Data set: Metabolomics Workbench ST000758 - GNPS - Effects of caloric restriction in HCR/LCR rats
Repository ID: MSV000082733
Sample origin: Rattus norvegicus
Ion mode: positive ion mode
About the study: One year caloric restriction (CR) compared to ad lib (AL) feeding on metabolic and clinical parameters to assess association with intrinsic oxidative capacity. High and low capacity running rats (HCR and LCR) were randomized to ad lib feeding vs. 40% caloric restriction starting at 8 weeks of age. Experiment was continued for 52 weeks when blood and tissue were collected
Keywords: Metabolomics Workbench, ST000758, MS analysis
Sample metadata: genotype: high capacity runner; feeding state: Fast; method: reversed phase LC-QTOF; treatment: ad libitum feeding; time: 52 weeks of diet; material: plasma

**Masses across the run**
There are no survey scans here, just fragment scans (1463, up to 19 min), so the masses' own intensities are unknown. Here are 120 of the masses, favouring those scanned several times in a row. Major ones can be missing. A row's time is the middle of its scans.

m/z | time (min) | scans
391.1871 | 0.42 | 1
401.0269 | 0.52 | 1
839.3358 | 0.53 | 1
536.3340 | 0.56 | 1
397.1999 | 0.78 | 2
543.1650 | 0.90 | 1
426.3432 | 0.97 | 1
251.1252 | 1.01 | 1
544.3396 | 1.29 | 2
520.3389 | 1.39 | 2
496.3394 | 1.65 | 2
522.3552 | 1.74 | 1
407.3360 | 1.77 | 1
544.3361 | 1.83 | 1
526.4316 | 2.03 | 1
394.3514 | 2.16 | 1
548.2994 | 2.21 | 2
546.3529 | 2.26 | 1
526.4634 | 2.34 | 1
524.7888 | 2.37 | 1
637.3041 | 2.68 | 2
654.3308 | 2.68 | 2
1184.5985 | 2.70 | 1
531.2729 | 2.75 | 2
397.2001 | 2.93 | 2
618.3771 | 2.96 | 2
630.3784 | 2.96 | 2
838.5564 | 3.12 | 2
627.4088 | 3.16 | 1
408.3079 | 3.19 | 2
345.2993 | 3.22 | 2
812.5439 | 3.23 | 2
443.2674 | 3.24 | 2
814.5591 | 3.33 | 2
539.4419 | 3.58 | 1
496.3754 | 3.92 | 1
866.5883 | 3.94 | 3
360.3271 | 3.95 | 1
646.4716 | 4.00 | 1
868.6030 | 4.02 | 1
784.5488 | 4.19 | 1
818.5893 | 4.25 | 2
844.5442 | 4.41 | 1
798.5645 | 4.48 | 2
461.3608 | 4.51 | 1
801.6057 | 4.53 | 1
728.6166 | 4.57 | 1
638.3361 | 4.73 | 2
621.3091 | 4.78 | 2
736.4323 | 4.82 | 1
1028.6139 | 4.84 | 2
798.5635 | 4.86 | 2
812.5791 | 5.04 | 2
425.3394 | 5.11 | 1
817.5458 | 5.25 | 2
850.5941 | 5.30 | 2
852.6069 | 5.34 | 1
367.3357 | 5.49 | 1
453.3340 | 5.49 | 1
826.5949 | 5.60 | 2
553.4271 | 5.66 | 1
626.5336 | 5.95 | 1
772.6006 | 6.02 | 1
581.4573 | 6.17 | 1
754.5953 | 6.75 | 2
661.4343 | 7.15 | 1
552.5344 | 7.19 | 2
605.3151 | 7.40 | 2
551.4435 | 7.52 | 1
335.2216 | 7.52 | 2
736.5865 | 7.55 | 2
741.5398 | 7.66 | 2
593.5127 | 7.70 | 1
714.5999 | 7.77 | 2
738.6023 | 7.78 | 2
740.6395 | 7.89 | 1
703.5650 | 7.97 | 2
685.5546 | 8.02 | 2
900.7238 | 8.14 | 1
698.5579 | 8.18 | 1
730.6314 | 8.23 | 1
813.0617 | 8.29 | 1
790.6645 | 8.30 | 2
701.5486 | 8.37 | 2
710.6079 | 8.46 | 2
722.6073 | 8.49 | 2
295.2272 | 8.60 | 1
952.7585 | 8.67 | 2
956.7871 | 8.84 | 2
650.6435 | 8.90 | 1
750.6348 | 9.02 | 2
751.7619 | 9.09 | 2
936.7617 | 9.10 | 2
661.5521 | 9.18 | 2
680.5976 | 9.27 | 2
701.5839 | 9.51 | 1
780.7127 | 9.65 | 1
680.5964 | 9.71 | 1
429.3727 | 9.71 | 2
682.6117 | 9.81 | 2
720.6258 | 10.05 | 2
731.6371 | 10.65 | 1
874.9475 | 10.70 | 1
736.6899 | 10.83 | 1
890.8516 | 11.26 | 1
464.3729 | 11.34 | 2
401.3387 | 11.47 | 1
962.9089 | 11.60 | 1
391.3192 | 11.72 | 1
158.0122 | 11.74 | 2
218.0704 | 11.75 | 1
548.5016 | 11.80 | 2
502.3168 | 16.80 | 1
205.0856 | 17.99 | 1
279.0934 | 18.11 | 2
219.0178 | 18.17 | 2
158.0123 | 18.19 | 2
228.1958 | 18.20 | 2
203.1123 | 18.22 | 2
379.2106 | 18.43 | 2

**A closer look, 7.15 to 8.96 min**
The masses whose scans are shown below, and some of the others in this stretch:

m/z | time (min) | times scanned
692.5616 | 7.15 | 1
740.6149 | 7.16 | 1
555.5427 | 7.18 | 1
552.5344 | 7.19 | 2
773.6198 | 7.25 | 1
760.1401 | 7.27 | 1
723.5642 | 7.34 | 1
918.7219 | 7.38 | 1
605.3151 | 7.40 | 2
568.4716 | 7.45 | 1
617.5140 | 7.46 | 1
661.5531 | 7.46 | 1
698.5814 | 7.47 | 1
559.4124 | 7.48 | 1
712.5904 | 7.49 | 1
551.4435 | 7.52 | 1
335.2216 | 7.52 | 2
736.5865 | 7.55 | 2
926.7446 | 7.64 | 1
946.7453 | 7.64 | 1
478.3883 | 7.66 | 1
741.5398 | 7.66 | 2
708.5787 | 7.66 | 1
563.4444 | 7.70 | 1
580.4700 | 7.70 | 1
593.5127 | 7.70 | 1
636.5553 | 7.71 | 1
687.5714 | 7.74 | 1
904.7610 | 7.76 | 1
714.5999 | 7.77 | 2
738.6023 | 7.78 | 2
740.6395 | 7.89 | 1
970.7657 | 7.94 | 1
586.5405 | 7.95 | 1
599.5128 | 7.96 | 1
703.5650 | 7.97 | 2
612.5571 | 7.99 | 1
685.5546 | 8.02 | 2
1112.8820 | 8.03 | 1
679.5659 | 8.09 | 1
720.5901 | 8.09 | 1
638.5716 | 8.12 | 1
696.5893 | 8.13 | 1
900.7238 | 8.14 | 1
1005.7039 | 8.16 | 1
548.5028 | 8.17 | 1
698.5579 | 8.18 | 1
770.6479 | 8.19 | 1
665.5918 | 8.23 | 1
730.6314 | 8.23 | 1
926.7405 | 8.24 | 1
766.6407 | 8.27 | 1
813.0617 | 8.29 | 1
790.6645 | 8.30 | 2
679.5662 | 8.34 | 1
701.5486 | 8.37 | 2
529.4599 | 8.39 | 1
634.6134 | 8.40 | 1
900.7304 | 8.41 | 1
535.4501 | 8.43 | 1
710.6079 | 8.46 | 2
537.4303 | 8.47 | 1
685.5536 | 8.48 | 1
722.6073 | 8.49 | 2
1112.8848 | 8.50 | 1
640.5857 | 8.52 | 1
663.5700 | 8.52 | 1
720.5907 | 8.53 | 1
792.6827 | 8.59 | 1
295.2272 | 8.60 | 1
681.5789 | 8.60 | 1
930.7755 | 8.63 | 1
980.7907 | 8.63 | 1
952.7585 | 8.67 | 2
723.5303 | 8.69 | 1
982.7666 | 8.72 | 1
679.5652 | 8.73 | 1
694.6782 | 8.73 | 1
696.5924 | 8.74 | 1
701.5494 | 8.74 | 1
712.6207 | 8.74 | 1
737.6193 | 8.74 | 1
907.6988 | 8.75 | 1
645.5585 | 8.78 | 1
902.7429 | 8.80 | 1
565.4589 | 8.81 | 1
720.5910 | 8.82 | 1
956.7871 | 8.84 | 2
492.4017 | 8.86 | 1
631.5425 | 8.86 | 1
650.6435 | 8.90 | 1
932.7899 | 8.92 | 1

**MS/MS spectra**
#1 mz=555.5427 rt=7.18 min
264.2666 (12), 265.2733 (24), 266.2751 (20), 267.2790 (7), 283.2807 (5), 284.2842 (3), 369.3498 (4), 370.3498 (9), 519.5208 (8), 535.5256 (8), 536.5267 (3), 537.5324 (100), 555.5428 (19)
Neutral losses: H2O to 537.5324. Formula candidates: C34H71N2O3+, score 0.74. Top candidate: [M+H]+ of C34H70N2O3. Under C34H71N2O3+: fragments: 537.5324 C34H69N2O2+, 369.3498 C22H45N2O2+.

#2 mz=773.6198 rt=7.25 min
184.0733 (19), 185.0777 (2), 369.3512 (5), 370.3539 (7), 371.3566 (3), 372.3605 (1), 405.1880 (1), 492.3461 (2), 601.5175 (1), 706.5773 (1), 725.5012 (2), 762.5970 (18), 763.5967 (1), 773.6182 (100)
Tentative composition C44H87NO7P+. What was isolated is the M+1 isotope of that ion.

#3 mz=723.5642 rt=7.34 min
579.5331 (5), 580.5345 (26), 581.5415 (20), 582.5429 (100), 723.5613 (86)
Formula candidates: C38H80N2O8P+, score 0.19.

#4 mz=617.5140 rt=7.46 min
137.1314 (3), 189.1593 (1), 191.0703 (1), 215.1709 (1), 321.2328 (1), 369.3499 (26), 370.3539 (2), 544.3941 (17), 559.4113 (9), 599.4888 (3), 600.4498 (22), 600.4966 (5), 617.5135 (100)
Composition C39H69O5+; not identified further.

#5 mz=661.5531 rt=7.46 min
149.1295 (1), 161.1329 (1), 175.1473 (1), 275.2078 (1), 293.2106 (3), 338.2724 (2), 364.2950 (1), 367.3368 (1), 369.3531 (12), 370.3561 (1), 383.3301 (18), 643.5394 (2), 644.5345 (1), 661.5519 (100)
By mass alone: 161.1329 C12H17+. Formula candidates: C40H73N2O5+, score 0.29.

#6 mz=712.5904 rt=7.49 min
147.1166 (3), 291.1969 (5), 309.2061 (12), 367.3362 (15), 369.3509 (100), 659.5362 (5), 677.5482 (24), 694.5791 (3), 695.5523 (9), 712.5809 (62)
Formula candidates: C45H78NO5+, score 0.48.

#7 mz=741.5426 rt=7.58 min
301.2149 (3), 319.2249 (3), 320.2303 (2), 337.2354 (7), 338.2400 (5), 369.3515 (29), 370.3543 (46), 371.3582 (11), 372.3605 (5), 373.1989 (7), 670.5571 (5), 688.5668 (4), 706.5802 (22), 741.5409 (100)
Composition C47H74NaO5+; not identified further. This ion alone may not settle the call.

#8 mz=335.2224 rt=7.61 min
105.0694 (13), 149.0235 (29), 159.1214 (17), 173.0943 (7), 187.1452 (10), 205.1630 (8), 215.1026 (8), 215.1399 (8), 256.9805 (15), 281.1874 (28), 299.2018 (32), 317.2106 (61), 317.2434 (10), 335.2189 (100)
Neutral losses: 2 H2O to 299.2018. Formula candidates: C20H31O4+, score 0.90. Top candidate: [M+H]+ of C20H30O4. Under C20H31O4+: peaks explained: 317.2106 C20H29O3+, 299.2018 C20H27O2+, 149.0235 C8H5O3+, 105.0694 C8H9+. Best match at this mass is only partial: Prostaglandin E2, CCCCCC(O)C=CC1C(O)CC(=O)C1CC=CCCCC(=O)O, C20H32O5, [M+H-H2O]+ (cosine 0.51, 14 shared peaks).

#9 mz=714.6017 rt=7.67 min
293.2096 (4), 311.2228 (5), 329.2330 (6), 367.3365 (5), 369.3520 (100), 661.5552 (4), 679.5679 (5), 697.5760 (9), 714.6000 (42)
Tentatively the lipid CE 18:2;O3 (C45H76O5, [M+NH4]+).
Peak assignments: 714.6000 precursor; 697.5760 C45H77O5+; 679.5679 C45H75O4+; 369.3520 C27H45+; 367.3365 C27H43+; 329.2330 C18H33O5+; 311.2228 C18H31O4+

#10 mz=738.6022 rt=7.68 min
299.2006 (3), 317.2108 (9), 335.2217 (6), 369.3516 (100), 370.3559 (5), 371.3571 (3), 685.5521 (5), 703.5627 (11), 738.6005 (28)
[M+NH4]+ of C47H76O5; a weak lead is CCCCCC(O)C=CC1C(O)CC(=O)C1CC=CCCCC(=O)OC1CCC2(C)C(=CCC3C2CCC2(C)C(C(C)CCCC(C)C)CCC32)C1 or something close to it.
Peak assignments: 738.6005 precursor; 703.5627 C47H75O4+; 685.5521 C47H73O3+; 369.3516 C27H45+; 335.2217 C20H31O4+; 317.2108 C20H29O3+
Possible structures for C47H76O5 [M+NH4]+ (probability): CCCCCC(O)C=CC1C(O)CC(=O)C1CC=CCCCC(=O)OC1CCC2(C)C(=CCC3C2CCC2(C)C(C(C)CCCC(C)C)CCC32)C1, p=0.30; something else, p=0.70

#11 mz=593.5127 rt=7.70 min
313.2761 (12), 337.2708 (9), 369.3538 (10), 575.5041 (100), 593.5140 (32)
C37H69O5+; most likely C37H68O5 as [M+H]+. No structure assigned. Likely class: Glycerolipids. This scan alone may not settle the call.
Peak assignments: 593.5140 precursor; 575.5041 C37H67O4+

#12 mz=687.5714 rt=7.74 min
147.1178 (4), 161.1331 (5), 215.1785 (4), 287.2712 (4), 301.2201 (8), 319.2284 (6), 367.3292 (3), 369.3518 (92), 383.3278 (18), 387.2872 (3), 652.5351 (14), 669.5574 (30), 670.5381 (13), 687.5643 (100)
Neutral losses: H2O + NH3 to 652.5351. By mass alone: 161.1331 C12H17+.

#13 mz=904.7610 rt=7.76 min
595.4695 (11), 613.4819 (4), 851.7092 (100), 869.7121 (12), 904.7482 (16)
Tentative composition C55H102NO8+.
Peak assignments: 851.7092 C55H95O6+

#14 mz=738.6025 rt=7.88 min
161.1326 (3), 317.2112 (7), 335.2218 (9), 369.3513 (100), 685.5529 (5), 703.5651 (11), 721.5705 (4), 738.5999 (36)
[M+NH4]+ of C47H76O5; a weak lead is CCCCCC(O)C=CC1C(O)CC(=O)C1CC=CCCCC(=O)OC1CCC2(C)C(=CCC3C2CCC2(C)C(C(C)CCCC(C)C)CCC32)C1 or something close to it.
Peak assignments: 738.5999 precursor; 703.5651 C47H75O4+; 685.5529 C47H73O3+; 369.3513 C27H45+; 335.2218 C20H31O4+; 317.2112 C20H29O3+
Possible structures for C47H76O5 [M+NH4]+ (probability): CCCCCC(O)C=CC1C(O)CC(=O)C1CC=CCCCC(=O)OC1CCC2(C)C(=CCC3C2CCC2(C)C(C(C)CCCC(C)C)CCC32)C1, p=0.30; something else, p=0.70

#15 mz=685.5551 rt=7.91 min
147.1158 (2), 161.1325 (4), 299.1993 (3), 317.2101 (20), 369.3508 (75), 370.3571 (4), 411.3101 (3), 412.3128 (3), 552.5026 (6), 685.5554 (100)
Tentative composition C47H73O3+.
Peak assignments: 685.5554 precursor; 369.3508 C27H45+; 317.2101 C20H29O3+; 161.1325 C12H17+
Possible structures (probability): CCCCCC(O)C=CC1C(=O)C=CC1CC=CCCCC(=O)OC1CCC2(C)C(=CCC3C2CCC2(C)C(C(C)CCCC(C)C)CCC32)C1 as [M+H-H2O]+, p=0.12; CCCCCC=CC=C1C(=O)C=CC1CC=CCCCC(=O)OC1CCC2(C)C(=CCC3C2CCC2(C)C(C(C)CCCC(C)C)CCC32)C1 as [M+H]+ (in silico), p=0.05; CCCCCC(O)C=CC1C(O)CC(=O)C1CC=CCCCC(=O)OC1CCC2(C)C(=CCC3C2CCC2(C)C(C(C)CCCC(C)C)CCC32)C1 as [M+H-2H2O]+, p=0.05; something else, p=0.78

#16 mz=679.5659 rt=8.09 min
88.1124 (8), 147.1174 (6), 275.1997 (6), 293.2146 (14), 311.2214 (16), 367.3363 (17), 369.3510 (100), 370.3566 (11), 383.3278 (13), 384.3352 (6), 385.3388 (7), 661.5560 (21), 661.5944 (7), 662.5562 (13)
Tentative composition C45H75O4+. This ion alone may not settle the call.
Peak assignments: 661.5560 C45H73O3+; 369.3510 C27H45+; 367.3363 C27H43+; 311.2214 C18H31O4+; 275.1997 C18H27O2+; 147.1174 C11H15+

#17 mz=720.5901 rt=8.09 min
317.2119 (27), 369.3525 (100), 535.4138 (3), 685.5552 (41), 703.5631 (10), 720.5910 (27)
[M+NH4]+ of C47H74O4; best candidate, uncertain: CCCCCC(O)C=CC1C(=O)C=CC1CC=CCCCC(=O)OC1CCC2(C)C(=CCC3C2CCC2(C)C(C(C)CCCC(C)C)CCC32)C1.
Peak assignments: 720.5910 precursor; 703.5631 C47H75O4+; 685.5552 C47H73O3+; 369.3525 C27H45+; 317.2119 C20H29O3+
Possible structures for C47H74O4 [M+NH4]+ (probability): CCCCCC(O)C=CC1C(=O)C=CC1CC=CCCCC(=O)OC1CCC2(C)C(=CCC3C2CCC2(C)C(C(C)CCCC(C)C)CCC32)C1, p=0.60; something else, p=0.40

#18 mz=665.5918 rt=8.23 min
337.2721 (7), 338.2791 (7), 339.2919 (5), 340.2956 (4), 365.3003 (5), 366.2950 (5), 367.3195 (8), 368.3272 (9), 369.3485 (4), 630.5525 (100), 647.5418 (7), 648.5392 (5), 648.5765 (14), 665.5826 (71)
Tentative composition C41H78NO5+. What was isolated is the M+1 isotope of that ion.

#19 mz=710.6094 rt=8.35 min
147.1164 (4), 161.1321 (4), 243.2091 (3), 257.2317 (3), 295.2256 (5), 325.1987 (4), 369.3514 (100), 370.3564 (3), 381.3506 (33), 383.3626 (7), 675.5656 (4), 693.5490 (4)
Tentative composition C46H80NO4+. Likely class: Steroids and steroid derivatives.
Peak assignments: 381.3506 C28H45+; 369.3514 C27H45+; 295.2256 C18H31O3+; 147.1164 C11H15+
Possible structures for C46H76O4 [M+NH4]+ (probability): CCC=CCC=CCC=CCC=CCCCCCCCCCCCCC(=O)OC(C=CCC=CCC=CCC)CCCCCCCCC(=O)O, p=0.07; CCC=CCC=CCC=CCC=CCCCCCCCCCCC(=O)OC(C=CCC=CCC=CCCCCC)CCCCCCCC(=O)O, p=0.04; something else, p=0.89

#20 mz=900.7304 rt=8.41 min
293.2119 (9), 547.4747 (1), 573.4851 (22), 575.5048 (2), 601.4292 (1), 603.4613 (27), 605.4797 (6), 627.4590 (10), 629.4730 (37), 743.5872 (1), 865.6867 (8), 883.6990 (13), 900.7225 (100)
Composition C55H98NO8+; not identified further. Likely class: Glycerolipids.
Peak assignments: 900.7225 precursor; 883.6990 C55H95O8+; 865.6867 C55H93O7+; 627.4590 C39H63O6+; 605.4797 C37H65O6+; 603.4613 C37H63O6+; 575.5048 C37H67O4+; 573.4851 C37H65O4+; 293.2119 C18H29O3+

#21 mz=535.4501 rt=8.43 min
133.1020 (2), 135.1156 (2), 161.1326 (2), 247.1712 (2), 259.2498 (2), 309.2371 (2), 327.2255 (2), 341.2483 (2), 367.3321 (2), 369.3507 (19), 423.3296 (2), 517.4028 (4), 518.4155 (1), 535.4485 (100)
Tentative composition C37H59O2+.
Peak assignments: 535.4485 precursor; 369.3507 C27H45+; 341.2483 C23H33O2+; 161.1326 C12H17+; 133.1020 C10H13+
Possible structures for C37H58O2 [M+H]+ (probability): CC(C)CCCC(C)C1CCC2C3CC=C4CC(OC(=O)C5CC=CC6CCCC65)CCC4(C)C3CCC12C, p=0.22; CC(C)CCCC(C)C1CCC2C3CC=C4CC(OC(=O)CC(C)(C)C5C=CC=C5)CCC4(C)C3CCC12C, p=0.07; CC=CC=CC=CC(=O)OC1CCC2(C)C(=CCC3C2CCC2(C)C(C(C)CCC(CC)C(C)C)CCC32)C1, p=0.05; something else, p=0.66

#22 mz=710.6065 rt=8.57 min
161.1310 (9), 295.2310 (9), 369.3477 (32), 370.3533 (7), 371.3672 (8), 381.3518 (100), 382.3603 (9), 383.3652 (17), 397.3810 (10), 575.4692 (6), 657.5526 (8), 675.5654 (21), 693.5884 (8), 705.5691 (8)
Tentative composition C46H80NO4+.
Peak assignments: 397.3810 C29H49+; 383.3652 C28H47+; 381.3518 C28H45+; 371.3672 C27H47+

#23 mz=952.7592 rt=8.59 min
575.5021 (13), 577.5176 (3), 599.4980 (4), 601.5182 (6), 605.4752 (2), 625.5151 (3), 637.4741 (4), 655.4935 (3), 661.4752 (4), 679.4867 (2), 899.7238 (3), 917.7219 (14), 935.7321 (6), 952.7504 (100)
Neutral losses: NH3 to 935.7321, H2O + NH3 to 917.7219.

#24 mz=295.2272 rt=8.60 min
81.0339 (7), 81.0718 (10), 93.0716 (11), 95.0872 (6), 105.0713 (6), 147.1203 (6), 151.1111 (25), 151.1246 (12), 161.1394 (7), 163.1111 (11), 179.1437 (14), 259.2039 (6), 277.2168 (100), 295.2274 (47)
Composition C18H31O3+; not identified further. This scan alone may not settle the call.
Peak assignments: 295.2274 precursor; 277.2168 C18H29O2+; 179.1437 C12H19O+; 163.1111 C11H15O+; 151.1111 C10H15O+; 81.0339 C5H5O+

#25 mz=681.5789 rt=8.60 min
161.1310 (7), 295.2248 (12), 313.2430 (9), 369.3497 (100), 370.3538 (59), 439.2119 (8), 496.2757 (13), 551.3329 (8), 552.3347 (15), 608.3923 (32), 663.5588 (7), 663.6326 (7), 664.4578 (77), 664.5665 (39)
Tentative composition C45H77O4+. This scan alone may not settle the call.

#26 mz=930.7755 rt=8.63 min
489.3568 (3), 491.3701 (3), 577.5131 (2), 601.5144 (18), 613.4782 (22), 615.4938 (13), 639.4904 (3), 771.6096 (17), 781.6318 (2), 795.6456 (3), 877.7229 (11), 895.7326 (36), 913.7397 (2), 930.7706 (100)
Tentative composition C57H104NO8+. This scan alone may not settle the call.

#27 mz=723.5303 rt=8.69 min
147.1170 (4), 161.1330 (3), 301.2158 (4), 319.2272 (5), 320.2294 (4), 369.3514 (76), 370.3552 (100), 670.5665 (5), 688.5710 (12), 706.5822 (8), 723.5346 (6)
C47H72NaO4+; most likely C47H72O4 as [M+Na]+. No structure assigned. This ion alone may not settle the call.
Peak assignments: 723.5346 precursor; 319.2272 C20H31O3+

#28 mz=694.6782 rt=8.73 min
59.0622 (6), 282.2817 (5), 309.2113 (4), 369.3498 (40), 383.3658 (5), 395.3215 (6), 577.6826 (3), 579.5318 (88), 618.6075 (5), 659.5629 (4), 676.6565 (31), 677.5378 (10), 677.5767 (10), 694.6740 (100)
Reads as inorganic or metal-containing ion. This scan alone may not settle the call.

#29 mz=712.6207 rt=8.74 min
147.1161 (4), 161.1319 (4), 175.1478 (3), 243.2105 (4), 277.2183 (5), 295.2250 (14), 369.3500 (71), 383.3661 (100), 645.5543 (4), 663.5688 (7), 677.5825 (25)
Tentative composition C46H82NO4+.
Peak assignments: 663.5688 C45H75O3+; 383.3661 C28H47+; 369.3500 C27H45+; 295.2250 C18H31O3+; 161.1319 C12H17+; 147.1161 C11H15+
Possible structures for C46H78O4 [M+NH4]+ (probability): CCCCCCCCC=CCCCCCCCC(=O)OC(=O)OC1CCC2(C)C(=CCC3C2CCC2(C)C(C(C)CCCC(C)C)CCC32)C1, p=0.26; CCCCCC=CC=CC(CCCCCCCC(=O)OC1CCC2(C)C(=CCC3C2CCC2(C)C(C(C)CCC(C)C(C)C)CCC32)C1)OO (in silico), p=0.04; something else, p=0.70

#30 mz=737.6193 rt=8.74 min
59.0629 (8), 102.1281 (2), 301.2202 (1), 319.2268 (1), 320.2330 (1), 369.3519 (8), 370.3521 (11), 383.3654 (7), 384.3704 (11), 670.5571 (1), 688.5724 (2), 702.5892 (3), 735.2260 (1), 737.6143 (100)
Composition C47H81N2O4+; not identified further. This ion alone may not settle the call.
Peak assignments: 737.6143 precursor; 670.5571 C46H72NO2+; 369.3519 C27H45+; 319.2268 C20H31O3+; 102.1281 C6H16N+

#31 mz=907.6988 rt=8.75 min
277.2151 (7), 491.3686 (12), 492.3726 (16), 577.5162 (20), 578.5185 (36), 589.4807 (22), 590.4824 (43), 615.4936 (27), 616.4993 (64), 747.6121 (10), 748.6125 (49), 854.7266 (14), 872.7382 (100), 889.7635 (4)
Composition C55H96NaO8+; not identified further. This ion alone may not settle the call.

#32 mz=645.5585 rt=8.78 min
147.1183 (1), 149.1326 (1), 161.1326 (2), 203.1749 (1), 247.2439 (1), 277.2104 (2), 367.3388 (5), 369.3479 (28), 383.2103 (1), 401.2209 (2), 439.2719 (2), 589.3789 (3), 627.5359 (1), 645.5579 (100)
Tentative composition C45H73O2+. This scan alone may not settle the call.

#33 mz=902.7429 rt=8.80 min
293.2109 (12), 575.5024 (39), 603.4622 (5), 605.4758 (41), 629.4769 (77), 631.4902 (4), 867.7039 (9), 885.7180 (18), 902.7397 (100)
Tentative composition C55H100NO8+.
Peak assignments: 902.7397 precursor; 885.7180 C55H97O8+; 867.7039 C55H95O7+; 631.4902 C39H67O6+; 629.4769 C39H65O6+; 605.4758 C37H65O6+; 603.4622 C37H63O6+; 575.5024 C37H67O4+; 293.2109 C18H29O3+

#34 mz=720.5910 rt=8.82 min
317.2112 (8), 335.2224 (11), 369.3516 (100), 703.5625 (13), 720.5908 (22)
[M+NH4]+ of C47H74O4; best candidate, uncertain: CCCCCC(O)C=CC1C(=O)C=CC1CC=CCCCC(=O)OC1CCC2(C)C(=CCC3C2CCC2(C)C(C(C)CCCC(C)C)CCC32)C1.
Peak assignments: 720.5908 precursor; 703.5625 C47H75O4+; 369.3516 C27H45+; 335.2224 C20H31O4+; 317.2112 C20H29O3+
Possible structures for C47H74O4 [M+NH4]+ (probability): CCCCCC(O)C=CC1C(=O)C=CC1CC=CCCCC(=O)OC1CCC2(C)C(=CCC3C2CCC2(C)C(C(C)CCCC(C)C)CCC32)C1, p=0.62; something else, p=0.38

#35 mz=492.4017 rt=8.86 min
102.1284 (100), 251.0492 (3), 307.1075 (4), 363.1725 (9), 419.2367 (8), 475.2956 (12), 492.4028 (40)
By mass alone: 102.1284 C6H16N+. Formula candidates: C30H54NO4+, score 0.29.

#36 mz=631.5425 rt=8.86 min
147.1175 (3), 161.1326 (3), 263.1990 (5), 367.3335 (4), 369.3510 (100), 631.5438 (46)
Tentatively the lipid CE 17:4 (C44H70O2, [M+H]+).
Peak assignments: 631.5438 precursor; 369.3510 C27H45+; 263.1990 C17H27O2+

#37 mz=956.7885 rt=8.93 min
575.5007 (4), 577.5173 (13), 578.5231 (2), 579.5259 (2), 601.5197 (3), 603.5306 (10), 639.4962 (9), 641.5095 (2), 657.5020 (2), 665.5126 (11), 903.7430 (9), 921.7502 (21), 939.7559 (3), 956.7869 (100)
Tentative composition C59H106NO8+.
Peak assignments: 956.7869 precursor; 921.7502 C59H101O7+; 903.7430 C59H99O6+; 639.4962 C41H67O5+; 601.5197 C39H69O4+; 577.5173 C37H69O4+; 575.5007 C37H67O4+

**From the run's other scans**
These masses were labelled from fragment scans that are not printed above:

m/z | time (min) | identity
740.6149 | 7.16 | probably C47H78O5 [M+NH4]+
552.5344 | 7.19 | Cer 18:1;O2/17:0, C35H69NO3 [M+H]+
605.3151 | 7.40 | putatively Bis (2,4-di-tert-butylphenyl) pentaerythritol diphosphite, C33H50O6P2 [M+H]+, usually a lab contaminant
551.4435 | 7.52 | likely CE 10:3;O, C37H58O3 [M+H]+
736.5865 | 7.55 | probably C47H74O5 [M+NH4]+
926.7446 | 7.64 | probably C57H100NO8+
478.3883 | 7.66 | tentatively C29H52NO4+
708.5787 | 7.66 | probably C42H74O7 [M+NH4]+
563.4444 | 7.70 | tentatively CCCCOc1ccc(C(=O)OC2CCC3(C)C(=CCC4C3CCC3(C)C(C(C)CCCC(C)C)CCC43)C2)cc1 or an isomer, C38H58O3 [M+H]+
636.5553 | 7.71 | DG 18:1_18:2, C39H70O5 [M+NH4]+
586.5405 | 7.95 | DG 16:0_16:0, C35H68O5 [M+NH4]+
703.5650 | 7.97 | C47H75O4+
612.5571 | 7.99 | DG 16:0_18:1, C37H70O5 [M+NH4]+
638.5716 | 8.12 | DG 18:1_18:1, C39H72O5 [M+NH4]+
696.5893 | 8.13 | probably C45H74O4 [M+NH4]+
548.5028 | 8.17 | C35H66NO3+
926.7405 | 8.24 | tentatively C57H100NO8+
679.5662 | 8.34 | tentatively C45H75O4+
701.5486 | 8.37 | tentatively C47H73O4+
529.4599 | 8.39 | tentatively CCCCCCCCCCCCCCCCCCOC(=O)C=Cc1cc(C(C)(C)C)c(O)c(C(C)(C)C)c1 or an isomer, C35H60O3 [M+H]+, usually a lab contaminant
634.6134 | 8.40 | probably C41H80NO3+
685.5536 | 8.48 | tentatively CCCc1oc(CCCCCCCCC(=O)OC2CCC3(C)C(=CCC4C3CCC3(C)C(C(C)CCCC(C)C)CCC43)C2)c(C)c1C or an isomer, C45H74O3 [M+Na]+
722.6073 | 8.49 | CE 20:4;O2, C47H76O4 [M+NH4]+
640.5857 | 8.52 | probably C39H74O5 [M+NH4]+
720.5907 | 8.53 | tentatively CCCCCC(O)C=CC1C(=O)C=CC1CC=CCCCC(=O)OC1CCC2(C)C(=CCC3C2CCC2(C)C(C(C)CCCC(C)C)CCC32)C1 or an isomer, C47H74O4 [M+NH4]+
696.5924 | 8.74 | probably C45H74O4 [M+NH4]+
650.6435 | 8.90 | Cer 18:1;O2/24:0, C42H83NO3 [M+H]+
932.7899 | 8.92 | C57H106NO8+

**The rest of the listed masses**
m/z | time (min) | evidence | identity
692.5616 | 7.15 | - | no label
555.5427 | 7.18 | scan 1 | no label
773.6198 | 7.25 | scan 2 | perhaps an isotope peak of C44H87NO7P+
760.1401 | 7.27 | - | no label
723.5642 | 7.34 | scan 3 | no label
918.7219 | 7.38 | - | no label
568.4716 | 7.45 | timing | probably [M+NH4]+ of the molecule that gives 551.4435 (likely CE 10:3;O)
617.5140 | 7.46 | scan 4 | probably C39H69O5+
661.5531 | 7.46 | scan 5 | no label
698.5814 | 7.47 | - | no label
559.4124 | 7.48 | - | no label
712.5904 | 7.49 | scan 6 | no label
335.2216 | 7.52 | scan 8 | no label
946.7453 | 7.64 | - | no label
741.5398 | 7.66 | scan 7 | probably C47H74NaO5+
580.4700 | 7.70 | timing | probably [M+NH4]+ of the molecule that gives 563.4444 (C38H58O3)
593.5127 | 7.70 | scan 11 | probably C37H68O5 [M+H]+
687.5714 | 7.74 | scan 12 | no label
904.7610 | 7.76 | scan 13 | tentatively C55H102NO8+
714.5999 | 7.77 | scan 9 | tentatively CE 18:2;O3, C45H76O5 [M+NH4]+
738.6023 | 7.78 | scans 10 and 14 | tentatively CCCCCC(O)C=CC1C(O)CC(=O)C1CC=CCCCC(=O)OC1CCC2(C)C(=CCC3C2CCC2(C)C(C(C)CCCC(C)C)CCC32)C1 or an isomer, C47H76O5 [M+NH4]+
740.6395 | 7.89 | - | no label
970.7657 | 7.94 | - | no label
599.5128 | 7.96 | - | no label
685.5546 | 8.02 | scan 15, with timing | probably [M+H-H2O]+ of the molecule that gives 720.5901 (C47H74O4)
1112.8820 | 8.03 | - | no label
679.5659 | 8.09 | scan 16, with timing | probably [M+H]+ of the molecule that gives 696.5893 (C45H74O4)
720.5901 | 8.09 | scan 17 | tentatively CCCCCC(O)C=CC1C(=O)C=CC1CC=CCCCC(=O)OC1CCC2(C)C(=CCC3C2CCC2(C)C(C(C)CCCC(C)C)CCC32)C1, C47H74O4 [M+NH4]+
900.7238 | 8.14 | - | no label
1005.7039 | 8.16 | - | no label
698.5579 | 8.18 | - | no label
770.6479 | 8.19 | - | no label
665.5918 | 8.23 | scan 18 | perhaps an isotope peak of C41H78NO5+
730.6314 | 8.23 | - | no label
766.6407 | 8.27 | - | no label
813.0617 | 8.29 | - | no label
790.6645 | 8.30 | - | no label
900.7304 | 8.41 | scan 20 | C55H98NO8+
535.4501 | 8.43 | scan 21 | tentatively C37H59O2+
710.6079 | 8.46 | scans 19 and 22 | tentatively C46H80NO4+
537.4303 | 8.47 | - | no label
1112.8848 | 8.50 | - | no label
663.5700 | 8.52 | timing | probably [M+H]+ of the molecule that gives 685.5536 (C45H74O3)
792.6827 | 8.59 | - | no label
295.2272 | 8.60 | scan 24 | probably C18H31O3+
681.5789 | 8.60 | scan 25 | tentatively C45H77O4+
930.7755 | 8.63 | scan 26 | tentatively C57H104NO8+
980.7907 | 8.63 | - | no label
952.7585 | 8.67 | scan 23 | no label
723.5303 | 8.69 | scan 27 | probably C47H72O4 [M+Na]+
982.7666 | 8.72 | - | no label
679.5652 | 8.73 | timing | probably [M+H]+ of the molecule that gives 696.5924 (C45H74O4)
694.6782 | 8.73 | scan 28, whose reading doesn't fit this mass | no label
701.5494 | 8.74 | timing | probably [M+H]+ of the molecule that gives 723.5303 (C47H72O4)
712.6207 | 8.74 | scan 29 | tentatively C46H82NO4+
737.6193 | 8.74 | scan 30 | probably C47H81N2O4+
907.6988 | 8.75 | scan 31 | probably C55H96NaO8+
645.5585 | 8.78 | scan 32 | tentatively C45H73O2+
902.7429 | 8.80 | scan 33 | tentatively C55H100NO8+
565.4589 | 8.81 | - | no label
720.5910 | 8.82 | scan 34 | tentatively CCCCCC(O)C=CC1C(=O)C=CC1CC=CCCCC(=O)OC1CCC2(C)C(=CCC3C2CCC2(C)C(C(C)CCCC(C)C)CCC32)C1, C47H74O4 [M+NH4]+
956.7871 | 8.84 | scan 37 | tentatively C59H106NO8+
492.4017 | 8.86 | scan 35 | no label
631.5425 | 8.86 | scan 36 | tentatively CE 17:4, C44H70O2 [M+H]+

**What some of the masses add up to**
- At 7.52 min, 2 masses probably come from one molecule, likely CE 10:3;O (C37H58O3): 551.4435 [M+H]+ and 568.4716 [M+NH4]+.
- At 7.70 min, 2 masses probably come from one molecule, tentatively CCCCOc1ccc(C(=O)OC2CCC3(C)C(=CCC4C3CCC3(C)C(C(C)CCCC(C)C)CCC43)C2)cc1 or an isomer (C38H58O3): 563.4444 [M+H]+ and 580.4700 [M+NH4]+.
- At 8.09 min, 2 masses probably come from one molecule, tentatively CCCCCC(O)C=CC1C(=O)C=CC1CC=CCCCC(=O)OC1CCC2(C)C(=CCC3C2CCC2(C)C(C(C)CCCC(C)C)CCC32)C1 (C47H74O4): 720.5901 [M+NH4]+ and 685.5546 [M+H-H2O]+.
- At 8.13 min, 2 masses probably come from one molecule, C45H74O4: 696.5893 [M+NH4]+ and 679.5659 [M+H]+.
- At 8.48 min, 2 masses probably come from one molecule, tentatively CCCc1oc(CCCCCCCCC(=O)OC2CCC3(C)C(=CCC4C3CCC3(C)C(C(C)CCCC(C)C)CCC43)C2)c(C)c1C or an isomer (C45H74O3): 685.5536 [M+Na]+ and 663.5700 [M+H]+.
- At 8.69 min, 2 masses probably come from one molecule, C47H72O4: 723.5303 [M+Na]+ and 701.5494 [M+H]+.
- At 8.74 min, 2 masses probably come from one molecule, C45H74O4: 696.5924 [M+NH4]+ and 679.5652 [M+H]+.